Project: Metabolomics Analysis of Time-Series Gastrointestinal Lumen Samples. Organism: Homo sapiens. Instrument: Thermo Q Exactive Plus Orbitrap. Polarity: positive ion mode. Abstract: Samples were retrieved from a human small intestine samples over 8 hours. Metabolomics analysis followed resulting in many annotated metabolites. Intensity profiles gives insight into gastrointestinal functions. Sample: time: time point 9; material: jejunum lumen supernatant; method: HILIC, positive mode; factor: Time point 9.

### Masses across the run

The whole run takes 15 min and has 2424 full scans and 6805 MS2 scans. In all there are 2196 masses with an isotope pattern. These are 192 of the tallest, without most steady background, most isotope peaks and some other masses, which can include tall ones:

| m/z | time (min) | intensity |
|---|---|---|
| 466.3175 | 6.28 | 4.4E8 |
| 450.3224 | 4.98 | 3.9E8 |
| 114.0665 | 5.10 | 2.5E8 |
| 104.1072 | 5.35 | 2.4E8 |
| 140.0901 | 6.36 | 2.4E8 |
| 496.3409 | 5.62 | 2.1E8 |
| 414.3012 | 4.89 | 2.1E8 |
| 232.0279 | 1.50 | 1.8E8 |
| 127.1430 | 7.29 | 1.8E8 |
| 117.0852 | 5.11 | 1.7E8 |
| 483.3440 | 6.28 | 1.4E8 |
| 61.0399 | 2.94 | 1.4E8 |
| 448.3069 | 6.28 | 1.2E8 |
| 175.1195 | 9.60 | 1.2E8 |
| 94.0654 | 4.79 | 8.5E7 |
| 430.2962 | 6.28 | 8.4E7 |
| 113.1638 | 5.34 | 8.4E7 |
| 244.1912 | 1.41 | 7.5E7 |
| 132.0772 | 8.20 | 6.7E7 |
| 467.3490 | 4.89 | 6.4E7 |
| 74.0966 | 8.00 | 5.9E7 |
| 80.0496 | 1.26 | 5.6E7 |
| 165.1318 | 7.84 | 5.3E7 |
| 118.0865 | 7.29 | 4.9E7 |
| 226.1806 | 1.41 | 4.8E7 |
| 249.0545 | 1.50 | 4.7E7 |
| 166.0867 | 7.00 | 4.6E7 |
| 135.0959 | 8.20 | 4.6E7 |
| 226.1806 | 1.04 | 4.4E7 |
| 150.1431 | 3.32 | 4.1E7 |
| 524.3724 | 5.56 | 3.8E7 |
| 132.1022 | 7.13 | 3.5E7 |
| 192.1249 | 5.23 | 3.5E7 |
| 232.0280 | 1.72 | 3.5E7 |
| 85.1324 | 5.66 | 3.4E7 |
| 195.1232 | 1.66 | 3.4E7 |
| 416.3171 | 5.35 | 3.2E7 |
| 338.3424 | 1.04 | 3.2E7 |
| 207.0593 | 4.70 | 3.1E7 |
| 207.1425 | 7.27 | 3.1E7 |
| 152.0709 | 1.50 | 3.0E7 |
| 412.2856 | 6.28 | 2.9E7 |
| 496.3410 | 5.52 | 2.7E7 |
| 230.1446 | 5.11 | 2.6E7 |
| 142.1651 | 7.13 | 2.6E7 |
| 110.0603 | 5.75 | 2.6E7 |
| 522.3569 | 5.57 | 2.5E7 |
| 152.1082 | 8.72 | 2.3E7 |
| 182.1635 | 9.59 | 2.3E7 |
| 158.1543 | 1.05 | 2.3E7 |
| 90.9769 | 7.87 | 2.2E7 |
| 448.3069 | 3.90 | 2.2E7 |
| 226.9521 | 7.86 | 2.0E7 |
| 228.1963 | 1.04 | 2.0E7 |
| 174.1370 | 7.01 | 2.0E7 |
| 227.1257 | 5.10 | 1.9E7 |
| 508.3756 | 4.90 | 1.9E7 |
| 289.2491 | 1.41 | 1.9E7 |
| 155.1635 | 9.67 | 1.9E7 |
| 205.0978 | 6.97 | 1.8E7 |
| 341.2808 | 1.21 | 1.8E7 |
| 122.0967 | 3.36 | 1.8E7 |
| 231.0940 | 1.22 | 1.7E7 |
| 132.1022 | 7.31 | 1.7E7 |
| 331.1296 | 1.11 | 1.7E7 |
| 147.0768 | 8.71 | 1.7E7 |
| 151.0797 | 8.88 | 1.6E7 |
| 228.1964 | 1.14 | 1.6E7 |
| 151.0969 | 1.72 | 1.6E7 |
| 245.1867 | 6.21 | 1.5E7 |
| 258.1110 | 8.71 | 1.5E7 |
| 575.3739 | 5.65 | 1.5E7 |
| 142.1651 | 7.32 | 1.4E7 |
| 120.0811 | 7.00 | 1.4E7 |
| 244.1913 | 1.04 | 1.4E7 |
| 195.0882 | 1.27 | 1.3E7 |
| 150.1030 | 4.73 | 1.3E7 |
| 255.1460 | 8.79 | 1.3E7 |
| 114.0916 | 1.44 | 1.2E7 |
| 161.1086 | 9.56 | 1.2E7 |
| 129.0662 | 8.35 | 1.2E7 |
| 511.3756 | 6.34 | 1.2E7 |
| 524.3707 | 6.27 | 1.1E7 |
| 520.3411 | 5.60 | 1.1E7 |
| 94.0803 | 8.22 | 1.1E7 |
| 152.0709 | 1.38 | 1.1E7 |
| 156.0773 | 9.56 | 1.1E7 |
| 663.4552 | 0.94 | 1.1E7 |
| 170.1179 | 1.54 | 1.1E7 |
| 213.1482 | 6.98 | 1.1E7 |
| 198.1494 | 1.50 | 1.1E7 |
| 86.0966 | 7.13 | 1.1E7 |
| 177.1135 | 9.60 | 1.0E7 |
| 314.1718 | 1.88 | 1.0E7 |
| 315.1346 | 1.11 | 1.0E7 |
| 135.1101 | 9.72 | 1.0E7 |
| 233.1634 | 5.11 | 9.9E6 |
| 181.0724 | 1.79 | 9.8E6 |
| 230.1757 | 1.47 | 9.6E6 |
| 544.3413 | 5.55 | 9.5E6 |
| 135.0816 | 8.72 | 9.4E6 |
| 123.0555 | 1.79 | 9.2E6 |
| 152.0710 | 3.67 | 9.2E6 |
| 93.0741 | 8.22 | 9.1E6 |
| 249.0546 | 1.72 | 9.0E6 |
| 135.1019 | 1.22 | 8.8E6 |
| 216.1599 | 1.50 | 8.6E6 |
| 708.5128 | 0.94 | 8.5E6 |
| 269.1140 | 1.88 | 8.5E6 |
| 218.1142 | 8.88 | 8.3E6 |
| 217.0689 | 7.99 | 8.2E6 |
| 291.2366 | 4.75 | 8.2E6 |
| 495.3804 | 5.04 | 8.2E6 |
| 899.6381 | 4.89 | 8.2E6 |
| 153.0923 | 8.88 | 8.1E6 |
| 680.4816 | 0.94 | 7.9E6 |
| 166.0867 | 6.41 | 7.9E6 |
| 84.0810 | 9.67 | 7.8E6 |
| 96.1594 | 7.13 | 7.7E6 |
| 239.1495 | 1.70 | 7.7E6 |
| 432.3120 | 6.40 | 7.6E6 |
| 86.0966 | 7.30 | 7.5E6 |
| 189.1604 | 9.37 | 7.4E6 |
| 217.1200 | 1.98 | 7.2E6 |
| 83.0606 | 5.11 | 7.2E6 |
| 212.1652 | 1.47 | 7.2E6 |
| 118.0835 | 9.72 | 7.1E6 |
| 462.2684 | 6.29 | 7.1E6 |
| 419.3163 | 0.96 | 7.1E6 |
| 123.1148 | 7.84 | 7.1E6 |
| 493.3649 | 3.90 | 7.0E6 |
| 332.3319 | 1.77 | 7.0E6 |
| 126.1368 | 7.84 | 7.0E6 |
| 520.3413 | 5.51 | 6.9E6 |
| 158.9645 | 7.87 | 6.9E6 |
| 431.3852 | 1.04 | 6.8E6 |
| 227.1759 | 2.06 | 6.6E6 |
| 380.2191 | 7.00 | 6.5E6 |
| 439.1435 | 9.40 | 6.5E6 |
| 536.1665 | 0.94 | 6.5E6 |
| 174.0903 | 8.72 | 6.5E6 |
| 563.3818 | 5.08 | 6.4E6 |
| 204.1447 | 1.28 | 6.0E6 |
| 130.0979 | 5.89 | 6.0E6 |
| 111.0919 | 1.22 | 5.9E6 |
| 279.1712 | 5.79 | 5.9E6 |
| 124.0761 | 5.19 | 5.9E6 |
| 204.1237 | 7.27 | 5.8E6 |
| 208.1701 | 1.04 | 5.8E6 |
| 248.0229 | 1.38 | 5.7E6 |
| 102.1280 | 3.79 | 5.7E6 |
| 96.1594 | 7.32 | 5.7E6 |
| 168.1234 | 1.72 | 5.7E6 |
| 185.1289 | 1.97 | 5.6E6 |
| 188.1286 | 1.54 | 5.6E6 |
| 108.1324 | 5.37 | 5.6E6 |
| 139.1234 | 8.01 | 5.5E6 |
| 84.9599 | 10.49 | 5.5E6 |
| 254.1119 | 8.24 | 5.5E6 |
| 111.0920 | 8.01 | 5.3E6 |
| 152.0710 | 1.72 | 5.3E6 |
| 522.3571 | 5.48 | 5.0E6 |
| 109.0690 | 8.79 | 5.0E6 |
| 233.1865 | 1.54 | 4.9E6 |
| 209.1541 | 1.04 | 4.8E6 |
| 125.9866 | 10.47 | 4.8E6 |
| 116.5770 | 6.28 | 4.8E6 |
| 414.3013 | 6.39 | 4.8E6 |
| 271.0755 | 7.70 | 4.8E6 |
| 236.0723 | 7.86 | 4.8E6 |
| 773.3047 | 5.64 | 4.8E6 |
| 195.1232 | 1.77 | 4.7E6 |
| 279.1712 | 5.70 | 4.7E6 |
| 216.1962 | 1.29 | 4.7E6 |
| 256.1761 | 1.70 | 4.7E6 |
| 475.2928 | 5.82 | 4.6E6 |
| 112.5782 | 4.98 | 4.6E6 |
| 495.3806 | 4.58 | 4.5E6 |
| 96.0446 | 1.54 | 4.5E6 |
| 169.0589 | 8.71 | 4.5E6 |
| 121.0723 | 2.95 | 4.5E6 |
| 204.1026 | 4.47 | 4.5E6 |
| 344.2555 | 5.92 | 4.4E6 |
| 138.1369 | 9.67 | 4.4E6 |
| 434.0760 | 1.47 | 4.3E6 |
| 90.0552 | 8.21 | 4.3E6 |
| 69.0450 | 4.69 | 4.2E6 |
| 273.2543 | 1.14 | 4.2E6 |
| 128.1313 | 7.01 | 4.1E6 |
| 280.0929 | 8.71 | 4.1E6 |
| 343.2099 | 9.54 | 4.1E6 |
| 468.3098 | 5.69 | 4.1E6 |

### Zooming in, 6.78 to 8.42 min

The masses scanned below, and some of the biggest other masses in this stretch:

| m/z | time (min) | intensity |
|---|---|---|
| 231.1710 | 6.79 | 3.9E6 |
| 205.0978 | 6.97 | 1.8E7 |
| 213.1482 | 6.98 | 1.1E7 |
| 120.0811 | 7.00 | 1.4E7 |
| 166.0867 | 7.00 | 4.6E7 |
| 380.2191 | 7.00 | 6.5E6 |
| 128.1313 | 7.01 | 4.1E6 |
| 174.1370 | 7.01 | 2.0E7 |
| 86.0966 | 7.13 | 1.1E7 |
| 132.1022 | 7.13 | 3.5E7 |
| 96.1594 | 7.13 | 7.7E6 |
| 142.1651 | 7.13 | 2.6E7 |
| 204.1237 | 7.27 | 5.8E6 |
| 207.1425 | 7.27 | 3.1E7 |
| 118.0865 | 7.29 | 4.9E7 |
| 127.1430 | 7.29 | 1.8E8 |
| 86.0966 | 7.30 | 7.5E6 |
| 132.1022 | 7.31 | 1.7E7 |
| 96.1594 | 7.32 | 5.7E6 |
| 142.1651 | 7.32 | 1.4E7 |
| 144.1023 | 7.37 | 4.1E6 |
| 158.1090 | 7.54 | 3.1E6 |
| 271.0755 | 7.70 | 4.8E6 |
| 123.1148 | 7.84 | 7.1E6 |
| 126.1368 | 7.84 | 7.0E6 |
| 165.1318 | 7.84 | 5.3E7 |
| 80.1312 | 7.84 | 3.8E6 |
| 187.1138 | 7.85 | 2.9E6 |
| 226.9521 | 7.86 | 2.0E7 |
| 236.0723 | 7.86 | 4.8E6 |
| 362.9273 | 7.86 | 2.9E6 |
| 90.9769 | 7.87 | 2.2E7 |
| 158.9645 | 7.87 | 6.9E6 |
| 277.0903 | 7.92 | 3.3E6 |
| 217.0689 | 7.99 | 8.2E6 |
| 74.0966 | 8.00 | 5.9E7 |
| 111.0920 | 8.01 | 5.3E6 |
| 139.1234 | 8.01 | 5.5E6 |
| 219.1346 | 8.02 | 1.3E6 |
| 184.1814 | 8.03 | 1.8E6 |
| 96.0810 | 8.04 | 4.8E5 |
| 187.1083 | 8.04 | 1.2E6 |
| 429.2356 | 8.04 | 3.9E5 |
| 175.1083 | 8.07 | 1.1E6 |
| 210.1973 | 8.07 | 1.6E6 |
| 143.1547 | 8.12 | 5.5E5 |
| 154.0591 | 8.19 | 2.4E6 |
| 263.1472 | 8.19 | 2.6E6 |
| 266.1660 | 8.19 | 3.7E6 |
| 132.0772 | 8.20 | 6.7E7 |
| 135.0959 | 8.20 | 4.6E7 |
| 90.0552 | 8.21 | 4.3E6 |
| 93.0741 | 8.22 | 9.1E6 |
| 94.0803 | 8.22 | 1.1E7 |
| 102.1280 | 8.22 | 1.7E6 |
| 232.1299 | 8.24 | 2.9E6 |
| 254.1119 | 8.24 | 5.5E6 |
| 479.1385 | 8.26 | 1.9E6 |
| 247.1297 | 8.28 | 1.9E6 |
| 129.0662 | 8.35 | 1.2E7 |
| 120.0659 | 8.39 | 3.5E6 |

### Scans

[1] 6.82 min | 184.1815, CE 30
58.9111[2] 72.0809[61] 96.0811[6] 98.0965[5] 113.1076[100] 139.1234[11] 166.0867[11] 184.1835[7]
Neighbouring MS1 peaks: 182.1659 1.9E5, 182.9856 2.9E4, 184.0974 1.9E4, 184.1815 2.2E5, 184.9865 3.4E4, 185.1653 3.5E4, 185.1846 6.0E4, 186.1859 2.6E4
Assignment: The ion is C10H22N3+.
Peak assignments:
  72.0809 C4H10N+
  96.0811 C6H10N+ (loss of C4H12N2)
  98.0965 C6H12N+ (loss of C4H10N2)
  113.1076 C6H13N2+ (loss of C4H9N)
  139.1234 C8H15N2+ (loss of C2H7N)

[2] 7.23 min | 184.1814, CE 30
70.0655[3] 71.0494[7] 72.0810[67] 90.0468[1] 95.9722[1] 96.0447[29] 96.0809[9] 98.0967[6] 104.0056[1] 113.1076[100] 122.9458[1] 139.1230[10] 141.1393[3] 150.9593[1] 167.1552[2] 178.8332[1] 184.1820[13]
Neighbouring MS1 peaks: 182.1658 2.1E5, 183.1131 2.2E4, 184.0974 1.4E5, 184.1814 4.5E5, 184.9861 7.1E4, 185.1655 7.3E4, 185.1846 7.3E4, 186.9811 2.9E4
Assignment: The ion is C10H22N3+.
Peak assignments:
  72.0810 C4H10N+
  96.0809 C6H10N+ (loss of C4H12N2)
  98.0967 C6H12N+ (loss of C4H10N2)
  113.1076 C6H13N2+ (loss of C4H9N)
  139.1230 C8H15N2+ (loss of C2H7N)
  184.1820 C10H22N3+ (precursor)

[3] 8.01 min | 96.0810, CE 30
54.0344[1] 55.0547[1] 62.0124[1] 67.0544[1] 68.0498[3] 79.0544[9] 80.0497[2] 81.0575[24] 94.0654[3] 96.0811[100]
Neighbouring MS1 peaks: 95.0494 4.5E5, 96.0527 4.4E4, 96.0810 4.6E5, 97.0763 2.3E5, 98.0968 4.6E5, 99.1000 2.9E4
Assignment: The ion is C6H10N+.
Peak assignments:
  54.0344 C3H4N+ (loss of C3H6)
  55.0547 C4H7+ (loss of C2H3N)
  67.0544 C5H7+ (loss of CH3N)
  68.0498 C4H6N+ (loss of C2H4)
  79.0544 C6H7+ (loss of NH3)
  80.0497 C5H6N+ (loss of CH4)
  96.0811 C6H10N+ (precursor)

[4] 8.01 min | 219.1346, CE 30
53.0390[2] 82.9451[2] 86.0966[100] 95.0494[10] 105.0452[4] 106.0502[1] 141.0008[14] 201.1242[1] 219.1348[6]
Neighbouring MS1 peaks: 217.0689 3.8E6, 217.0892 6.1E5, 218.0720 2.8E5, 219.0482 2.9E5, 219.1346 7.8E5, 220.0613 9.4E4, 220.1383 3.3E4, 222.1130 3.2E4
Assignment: Ion C9H19N2O4+, likely [M+H]+ of C9H18N2O4; structure open.
Chance of each structure for C9H18N2O4 [M+H]+:
  Leu-Ser, CC(C)CC(N)C(=O)NC(CO)C(=O)O: 12%
  none of these: 88%
Peak assignments:
  86.0966 C5H12N+
  95.0494 C6H7O+
  219.1348 C9H19N2O4+ (precursor)

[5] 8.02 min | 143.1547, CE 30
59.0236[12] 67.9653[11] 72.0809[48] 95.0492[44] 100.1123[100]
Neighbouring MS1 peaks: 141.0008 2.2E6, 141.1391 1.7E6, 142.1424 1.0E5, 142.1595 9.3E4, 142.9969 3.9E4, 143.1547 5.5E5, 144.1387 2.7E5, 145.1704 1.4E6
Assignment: The ion is C8H19N2+.
Peak assignments:
  72.0809 C4H10N+ (loss of C4H9N)
  100.1123 C6H14N+ (loss of C2H5N)

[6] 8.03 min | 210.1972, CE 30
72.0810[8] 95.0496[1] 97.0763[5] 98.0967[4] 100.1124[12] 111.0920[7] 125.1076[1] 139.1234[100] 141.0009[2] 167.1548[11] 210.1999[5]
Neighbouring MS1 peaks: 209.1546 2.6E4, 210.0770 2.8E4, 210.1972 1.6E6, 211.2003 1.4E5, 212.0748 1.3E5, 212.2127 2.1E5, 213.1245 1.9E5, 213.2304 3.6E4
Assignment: The ion is C12H24N3+.
Peak assignments:
  72.0810 C4H10N+
  97.0763 C5H9N2+
  98.0967 C6H12N+
  100.1124 C6H14N+
  111.0920 C6H11N2+ (loss of C6H13N)
  139.1234 C8H15N2+ (loss of C4H9N)
  167.1548 C10H19N2+ (loss of C2H5N)

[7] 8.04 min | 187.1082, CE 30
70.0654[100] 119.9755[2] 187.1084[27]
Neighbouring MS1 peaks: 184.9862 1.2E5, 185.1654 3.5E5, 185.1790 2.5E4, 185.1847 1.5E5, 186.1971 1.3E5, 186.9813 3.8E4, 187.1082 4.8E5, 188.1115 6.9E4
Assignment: Ion C8H15N2O3+, likely [M+H]+ of C8H14N2O3; structure open.
Chance of each structure for C8H14N2O3 [M+H]+:
  H-pro-ala-oh, CC(NC(=O)C1CCCN1)C(=O)O: 38%
  Alanyl-proline, CC(N)C(=O)N1CCCC1C(=O)O: 4%
  none of these: 58%
Peak assignments:
  70.0654 C4H8N+
  187.1084 C8H15N2O3+ (precursor)

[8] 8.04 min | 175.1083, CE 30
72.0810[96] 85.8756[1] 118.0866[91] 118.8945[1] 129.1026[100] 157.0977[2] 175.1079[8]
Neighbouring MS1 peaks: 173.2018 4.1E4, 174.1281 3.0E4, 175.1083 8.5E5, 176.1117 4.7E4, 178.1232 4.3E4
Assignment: [M+H]+ of C7H14N2O3; probably Gly-Val, CC(C)C(NC(=O)CN)C(=O)O or a near isomer. Class: Carboxylic acids and derivatives.
Peak assignments:
  72.0810 C4H10N+
  118.0866 C5H12NO2+ (loss of C2H3NO)
  129.1026 C6H13N2O+ (loss of CH2O2)
  175.1079 C7H15N2O3+ (precursor)

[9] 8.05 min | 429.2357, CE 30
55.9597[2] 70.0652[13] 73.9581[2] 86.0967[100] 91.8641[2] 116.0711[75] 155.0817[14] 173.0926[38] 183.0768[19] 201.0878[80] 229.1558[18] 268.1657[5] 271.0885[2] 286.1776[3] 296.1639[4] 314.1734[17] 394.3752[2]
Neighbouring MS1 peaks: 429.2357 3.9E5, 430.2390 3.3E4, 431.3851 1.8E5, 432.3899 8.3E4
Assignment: Ion C19H33N4O7+, likely [M+H]+ of C19H32N4O7; structure open. Class: Polypeptides.
Peak assignments:
  70.0652 C4H8N+
  86.0967 C5H12N+
  116.0711 C5H10NO2+
  155.0817 C7H11N2O2+
  173.0926 C7H13N2O3+
  183.0768 C8H11N2O3+
  201.0878 C8H13N2O4+
  229.1558 C11H21N2O3+
  268.1657 C13H22N3O3+
  314.1734 C16H26O6+•

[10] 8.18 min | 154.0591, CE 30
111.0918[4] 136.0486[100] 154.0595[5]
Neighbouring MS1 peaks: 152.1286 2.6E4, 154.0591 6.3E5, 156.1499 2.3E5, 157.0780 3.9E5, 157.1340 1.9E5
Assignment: Likely Creatine, CN(CC(=O)O)C(=N)N (C4H9N3O2, [M+Na]+). Class: Carboxylic acids and derivatives.
Chance of each structure for C4H9N3O2 [M+Na]+:
  Creatine, CN(CC(=O)O)C(=N)N: 74%
  2-carbamimidamidopropanoic acid, CC(NC(=N)N)C(=O)O: 5%
  none of these: 21%
Peak assignments:
  136.0486 C4H7N3NaO+ (loss of H2O)
  154.0595 C4H9N3NaO2+ (precursor)

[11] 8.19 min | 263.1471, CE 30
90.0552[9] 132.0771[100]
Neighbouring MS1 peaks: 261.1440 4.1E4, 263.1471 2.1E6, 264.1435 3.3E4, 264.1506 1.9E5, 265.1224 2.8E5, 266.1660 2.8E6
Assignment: Elutes with scan 10, and the two masses fit one molecule, C4H9N3O2, as [M+Na]+ there and [2M+H]+ here. So this ion is probably C8H19N6O4+.
Peak assignments:
  90.0552 C3H8NO2+
  132.0771 C4H10N3O2+

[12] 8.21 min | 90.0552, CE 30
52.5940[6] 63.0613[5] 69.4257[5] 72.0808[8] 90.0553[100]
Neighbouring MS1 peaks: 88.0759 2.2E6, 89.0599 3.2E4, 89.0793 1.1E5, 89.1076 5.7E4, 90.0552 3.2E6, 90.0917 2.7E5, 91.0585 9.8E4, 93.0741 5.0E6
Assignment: The ion is C3H8NO2+. A better scan would help confirm this.

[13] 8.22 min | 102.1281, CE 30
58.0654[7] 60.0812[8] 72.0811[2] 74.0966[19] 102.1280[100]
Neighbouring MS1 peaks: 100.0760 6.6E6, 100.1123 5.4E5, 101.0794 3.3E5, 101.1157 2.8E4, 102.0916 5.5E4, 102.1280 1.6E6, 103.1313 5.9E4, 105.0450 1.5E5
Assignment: Ion C6H16N+, likely [M+H]+ of C6H15N; structure open.
Chance of each structure for C6H15N [M+H]+:
  Dipropylamine, CCCNCCC: 39%
  Triethylamine, CCN(CC)CC: 7%
  none of these: 54%
Peak assignments:
  58.0654 C3H8N+ (loss of C3H8)
  60.0812 C3H10N+ (loss of C3H6)
  72.0811 C4H10N+ (loss of C2H6)
  74.0966 C4H12N+ (loss of C2H4)
  102.1280 C6H16N+ (precursor)

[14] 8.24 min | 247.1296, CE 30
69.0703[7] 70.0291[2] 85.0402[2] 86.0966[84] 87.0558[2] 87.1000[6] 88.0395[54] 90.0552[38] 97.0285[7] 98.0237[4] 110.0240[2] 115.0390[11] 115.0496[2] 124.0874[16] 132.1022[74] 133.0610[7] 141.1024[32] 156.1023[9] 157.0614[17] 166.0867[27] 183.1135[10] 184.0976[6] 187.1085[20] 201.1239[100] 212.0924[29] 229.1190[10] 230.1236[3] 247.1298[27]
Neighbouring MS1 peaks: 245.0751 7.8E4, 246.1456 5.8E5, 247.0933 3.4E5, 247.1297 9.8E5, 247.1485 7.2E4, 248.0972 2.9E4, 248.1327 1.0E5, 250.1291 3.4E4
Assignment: C10H18N2O5, [M+H]+: aspartylleucine or an isomer (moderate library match). CC(C)CC(NC(=O)C(N)CC(=O)O)C(=O)O.
Peak assignments:
  69.0703 C5H9+
  70.0291 C3H4NO+
  85.0402 C3H5N2O+
  86.0966 C5H12N+
  87.0558 C3H7N2O+
  88.0395 C3H6NO2+
  98.0237 C4H4NO2+
  110.0240 C5H4NO2+
  115.0496 C4H7N2O2+
  132.1022 C6H14NO2+
  141.1024 C7H13N2O+
  156.1023 C8H14NO2+ (loss of C2H5NO3)
  166.0867 C9H12NO2+
  183.1135 C9H15N2O2+ (loss of CH2O2 + H2O)
  184.0976 C9H14NO3+ (loss of CH5NO2)
  187.1085 C8H15N2O3+ (loss of C2H4O2)
  201.1239 C9H17N2O3+ (loss of CH2O2)
  212.0924 C10H14NO4+ (loss of H2O + NH3)
  229.1190 C10H17N2O4+ (loss of H2O)
  247.1298 C10H19N2O5+ (precursor)

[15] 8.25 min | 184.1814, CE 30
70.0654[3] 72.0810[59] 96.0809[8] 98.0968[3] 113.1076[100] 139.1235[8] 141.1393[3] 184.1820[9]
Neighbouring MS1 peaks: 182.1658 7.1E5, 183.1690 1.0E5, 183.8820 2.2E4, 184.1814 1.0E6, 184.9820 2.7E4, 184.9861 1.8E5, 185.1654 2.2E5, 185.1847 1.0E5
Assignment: The ion is C10H22N3+.
Peak assignments:
  72.0810 C4H10N+
  96.0809 C6H10N+ (loss of C4H12N2)
  113.1076 C6H13N2+ (loss of C4H9N)
  139.1235 C8H15N2+ (loss of C2H7N)
  184.1820 C10H22N3+ (precursor)

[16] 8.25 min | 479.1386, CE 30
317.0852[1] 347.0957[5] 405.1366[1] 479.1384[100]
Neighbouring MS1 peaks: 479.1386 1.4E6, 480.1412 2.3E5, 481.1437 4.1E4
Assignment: Ion C17H28NaO14+, likely [M+Na]+ of C17H28O14; structure open.
Peak assignments:
  317.0852 C11H18NaO9+
  347.0957 C12H20NaO10+
  405.1366 C15H26NaO11+ (loss of C2H2O3)
  479.1384 C17H28NaO14+ (precursor)

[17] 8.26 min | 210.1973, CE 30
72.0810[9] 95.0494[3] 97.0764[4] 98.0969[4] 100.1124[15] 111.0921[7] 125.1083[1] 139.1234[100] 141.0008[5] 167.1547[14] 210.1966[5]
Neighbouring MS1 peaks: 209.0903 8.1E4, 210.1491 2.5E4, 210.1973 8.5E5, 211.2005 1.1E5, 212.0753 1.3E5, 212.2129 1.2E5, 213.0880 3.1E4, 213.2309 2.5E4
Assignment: The ion is C12H24N3+.
Peak assignments:
  72.0810 C4H10N+
  97.0764 C5H9N2+
  100.1124 C6H14N+
  111.0921 C6H11N2+ (loss of C6H13N)
  139.1234 C8H15N2+ (loss of C4H9N)
  167.1547 C10H19N2+ (loss of C2H5N)
  210.1966 C12H24N3+ (precursor)

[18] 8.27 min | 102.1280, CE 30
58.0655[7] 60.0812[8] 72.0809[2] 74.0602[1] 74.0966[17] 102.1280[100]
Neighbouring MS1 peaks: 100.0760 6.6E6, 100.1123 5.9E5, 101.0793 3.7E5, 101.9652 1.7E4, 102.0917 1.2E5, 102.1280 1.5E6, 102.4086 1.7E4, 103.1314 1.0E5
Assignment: The ion is C6H16N+.
Peak assignments:
  58.0655 C3H8N+ (loss of C3H8)
  60.0812 C3H10N+ (loss of C3H6)
  72.0809 C4H10N+ (loss of C2H6)
  74.0966 C4H12N+ (loss of C2H4)
  102.1280 C6H16N+ (precursor)

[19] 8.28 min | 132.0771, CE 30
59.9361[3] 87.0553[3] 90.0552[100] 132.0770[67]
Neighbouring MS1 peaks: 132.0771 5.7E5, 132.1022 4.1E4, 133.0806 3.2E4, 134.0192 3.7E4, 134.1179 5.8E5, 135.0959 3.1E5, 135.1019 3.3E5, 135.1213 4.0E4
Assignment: Appears at about the same time as scan 10, and together they fit one molecule, C4H9N3O2, as [M+Na]+ there and [M+H]+ here. The ion is then C4H10N3O2+.
Chance of each structure for C4H9N3O2 [M+H]+:
  Creatine, CN(CC(=O)O)C(=N)N: 21%
  2-carbamimidamidopropanoic acid, CC(NC(=N)N)C(=O)O: 4%
  none of these: 75%
Peak assignments:
  90.0552 C3H8NO2+ (loss of CH2N2)
  132.0770 C4H10N3O2+ (precursor)

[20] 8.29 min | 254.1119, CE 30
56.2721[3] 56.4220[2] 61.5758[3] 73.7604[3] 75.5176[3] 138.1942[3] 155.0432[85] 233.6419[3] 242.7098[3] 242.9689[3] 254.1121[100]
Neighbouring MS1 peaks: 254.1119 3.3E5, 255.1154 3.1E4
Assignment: Ion C9H17N3NaO4+, likely [M+Na]+ of C9H17N3O4; structure open. Another ion of the same compound would help confirm this.
Peak assignments:
  155.0432 C4H8N2NaO3+ (loss of C5H9NO)
  254.1121 C9H17N3NaO4+ (precursor)

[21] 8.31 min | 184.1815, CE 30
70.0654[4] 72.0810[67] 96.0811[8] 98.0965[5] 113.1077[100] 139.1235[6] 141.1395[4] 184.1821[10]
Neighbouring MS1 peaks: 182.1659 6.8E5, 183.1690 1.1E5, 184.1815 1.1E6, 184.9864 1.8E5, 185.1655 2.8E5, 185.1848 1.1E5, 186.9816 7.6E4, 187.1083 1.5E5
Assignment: The ion is C10H22N3+.
Peak assignments:
  72.0810 C4H10N+
  96.0811 C6H10N+ (loss of C4H12N2)
  98.0965 C6H12N+ (loss of C4H10N2)
  113.1077 C6H13N2+ (loss of C4H9N)
  139.1235 C8H15N2+ (loss of C2H7N)
  184.1821 C10H22N3+ (precursor)

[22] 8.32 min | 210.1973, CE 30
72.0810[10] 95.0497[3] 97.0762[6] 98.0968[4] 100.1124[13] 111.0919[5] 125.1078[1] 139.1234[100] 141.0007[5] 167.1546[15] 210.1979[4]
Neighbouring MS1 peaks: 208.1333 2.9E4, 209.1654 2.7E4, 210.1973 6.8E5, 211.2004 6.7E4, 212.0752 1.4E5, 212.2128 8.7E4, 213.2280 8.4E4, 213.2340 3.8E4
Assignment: The ion is C12H24N3+.
Peak assignments:
  72.0810 C4H10N+
  97.0762 C5H9N2+
  98.0968 C6H12N+
  100.1124 C6H14N+
  111.0919 C6H11N2+ (loss of C6H13N)
  139.1234 C8H15N2+ (loss of C4H9N)
  167.1546 C10H19N2+ (loss of C2H5N)
  210.1979 C12H24N3+ (precursor)

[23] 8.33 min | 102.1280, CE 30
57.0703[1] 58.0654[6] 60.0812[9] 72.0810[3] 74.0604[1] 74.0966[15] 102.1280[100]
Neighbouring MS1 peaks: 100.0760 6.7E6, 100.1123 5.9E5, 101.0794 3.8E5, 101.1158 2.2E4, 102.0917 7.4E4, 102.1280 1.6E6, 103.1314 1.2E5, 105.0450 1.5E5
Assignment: The ion is C6H16N+.
Peak assignments:
  57.0703 C4H9+ (loss of C2H7N)
  58.0654 C3H8N+ (loss of C3H8)
  60.0812 C3H10N+ (loss of C3H6)
  72.0810 C4H10N+ (loss of C2H6)
  74.0966 C4H12N+ (loss of C2H4)
  102.1280 C6H16N+ (precursor)

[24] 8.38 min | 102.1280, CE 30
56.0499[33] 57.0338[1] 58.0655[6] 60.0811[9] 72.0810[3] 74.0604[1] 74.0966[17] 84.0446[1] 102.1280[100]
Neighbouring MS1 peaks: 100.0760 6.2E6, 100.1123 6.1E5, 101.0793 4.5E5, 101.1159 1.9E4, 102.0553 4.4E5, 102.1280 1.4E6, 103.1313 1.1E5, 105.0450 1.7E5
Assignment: The ion is C6H16N+.

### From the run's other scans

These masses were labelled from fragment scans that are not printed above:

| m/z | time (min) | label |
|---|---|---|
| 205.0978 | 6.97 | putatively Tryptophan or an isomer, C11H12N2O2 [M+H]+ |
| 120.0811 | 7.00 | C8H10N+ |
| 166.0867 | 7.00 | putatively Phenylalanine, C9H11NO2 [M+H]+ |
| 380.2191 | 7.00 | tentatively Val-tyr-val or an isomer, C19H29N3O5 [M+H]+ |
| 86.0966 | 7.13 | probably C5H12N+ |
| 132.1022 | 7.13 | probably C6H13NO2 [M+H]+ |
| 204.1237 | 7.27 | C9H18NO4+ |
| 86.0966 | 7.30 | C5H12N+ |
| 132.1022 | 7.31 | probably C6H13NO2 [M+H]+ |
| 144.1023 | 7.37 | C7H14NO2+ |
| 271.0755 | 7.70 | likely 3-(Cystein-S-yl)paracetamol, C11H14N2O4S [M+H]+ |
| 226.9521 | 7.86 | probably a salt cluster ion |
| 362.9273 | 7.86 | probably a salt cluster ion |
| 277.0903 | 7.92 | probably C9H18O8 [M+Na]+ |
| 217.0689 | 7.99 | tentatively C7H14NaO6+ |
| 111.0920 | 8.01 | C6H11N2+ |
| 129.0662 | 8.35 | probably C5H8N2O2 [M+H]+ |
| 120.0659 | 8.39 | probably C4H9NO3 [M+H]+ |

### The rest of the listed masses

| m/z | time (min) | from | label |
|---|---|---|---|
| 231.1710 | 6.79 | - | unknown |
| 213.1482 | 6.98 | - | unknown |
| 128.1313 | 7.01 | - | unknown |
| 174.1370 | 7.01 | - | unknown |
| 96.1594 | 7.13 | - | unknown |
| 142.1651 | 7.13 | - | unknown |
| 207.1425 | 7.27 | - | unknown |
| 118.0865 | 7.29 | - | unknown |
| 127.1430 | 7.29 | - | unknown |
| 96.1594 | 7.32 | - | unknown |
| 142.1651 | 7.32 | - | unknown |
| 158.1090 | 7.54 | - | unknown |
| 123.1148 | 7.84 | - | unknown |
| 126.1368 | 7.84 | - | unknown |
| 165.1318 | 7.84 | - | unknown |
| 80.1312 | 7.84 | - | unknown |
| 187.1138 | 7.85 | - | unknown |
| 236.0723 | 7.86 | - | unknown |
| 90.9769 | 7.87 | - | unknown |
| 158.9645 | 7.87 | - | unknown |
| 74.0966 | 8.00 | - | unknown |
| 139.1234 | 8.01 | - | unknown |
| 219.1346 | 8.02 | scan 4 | probably C9H18N2O4 [M+H]+ |
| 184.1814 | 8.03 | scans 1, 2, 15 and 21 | C10H22N3+ |
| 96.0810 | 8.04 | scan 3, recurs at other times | C6H10N+ (perhaps background, or a peak's tail) |
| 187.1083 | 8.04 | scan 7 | probably C8H14N2O3 [M+H]+ |
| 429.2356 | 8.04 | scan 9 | probably C19H32N4O7 [M+H]+ |
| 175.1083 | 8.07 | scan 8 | likely Gly-Val or an isomer, C7H14N2O3 [M+H]+ |
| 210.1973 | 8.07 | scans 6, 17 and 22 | C12H24N3+ |
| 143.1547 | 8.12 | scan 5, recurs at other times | C8H19N2+ (perhaps background, or a peak's tail) |
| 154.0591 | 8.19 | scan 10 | likely Creatine, C4H9N3O2 [M+Na]+ |
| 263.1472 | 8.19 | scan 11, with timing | probably [2M+H]+ of the molecule that gives 154.0591 (likely Creatine) |
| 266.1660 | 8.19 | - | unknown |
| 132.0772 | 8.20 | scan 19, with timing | probably [M+H]+ of the molecule that gives 154.0591 (likely Creatine) |
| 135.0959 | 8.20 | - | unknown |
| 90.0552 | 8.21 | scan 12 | probably C3H8NO2+ |
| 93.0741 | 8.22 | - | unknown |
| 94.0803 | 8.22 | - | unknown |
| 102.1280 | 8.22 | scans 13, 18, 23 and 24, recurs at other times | probably C6H15N [M+H]+ (perhaps background, or a peak's tail) |
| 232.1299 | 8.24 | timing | probably [M+H]+ of the molecule that gives 254.1119 (C9H17N3O4) |
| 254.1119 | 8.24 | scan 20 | probably C9H17N3O4 [M+Na]+ |
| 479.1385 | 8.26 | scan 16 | probably C17H28O14 [M+Na]+ |
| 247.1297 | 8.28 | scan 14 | tentatively aspartylleucine or an isomer, C10H18N2O5 [M+H]+ |

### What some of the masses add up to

- At 8.19 min, 3 masses probably come from one molecule, likely Creatine (C4H9N3O2): 154.0591 [M+Na]+, 132.0772 [M+H]+ and 263.1472 [2M+H]+.
- At 8.24 min, 2 masses probably come from one molecule, C9H17N3O4: 254.1119 [M+Na]+ and 232.1299 [M+H]+.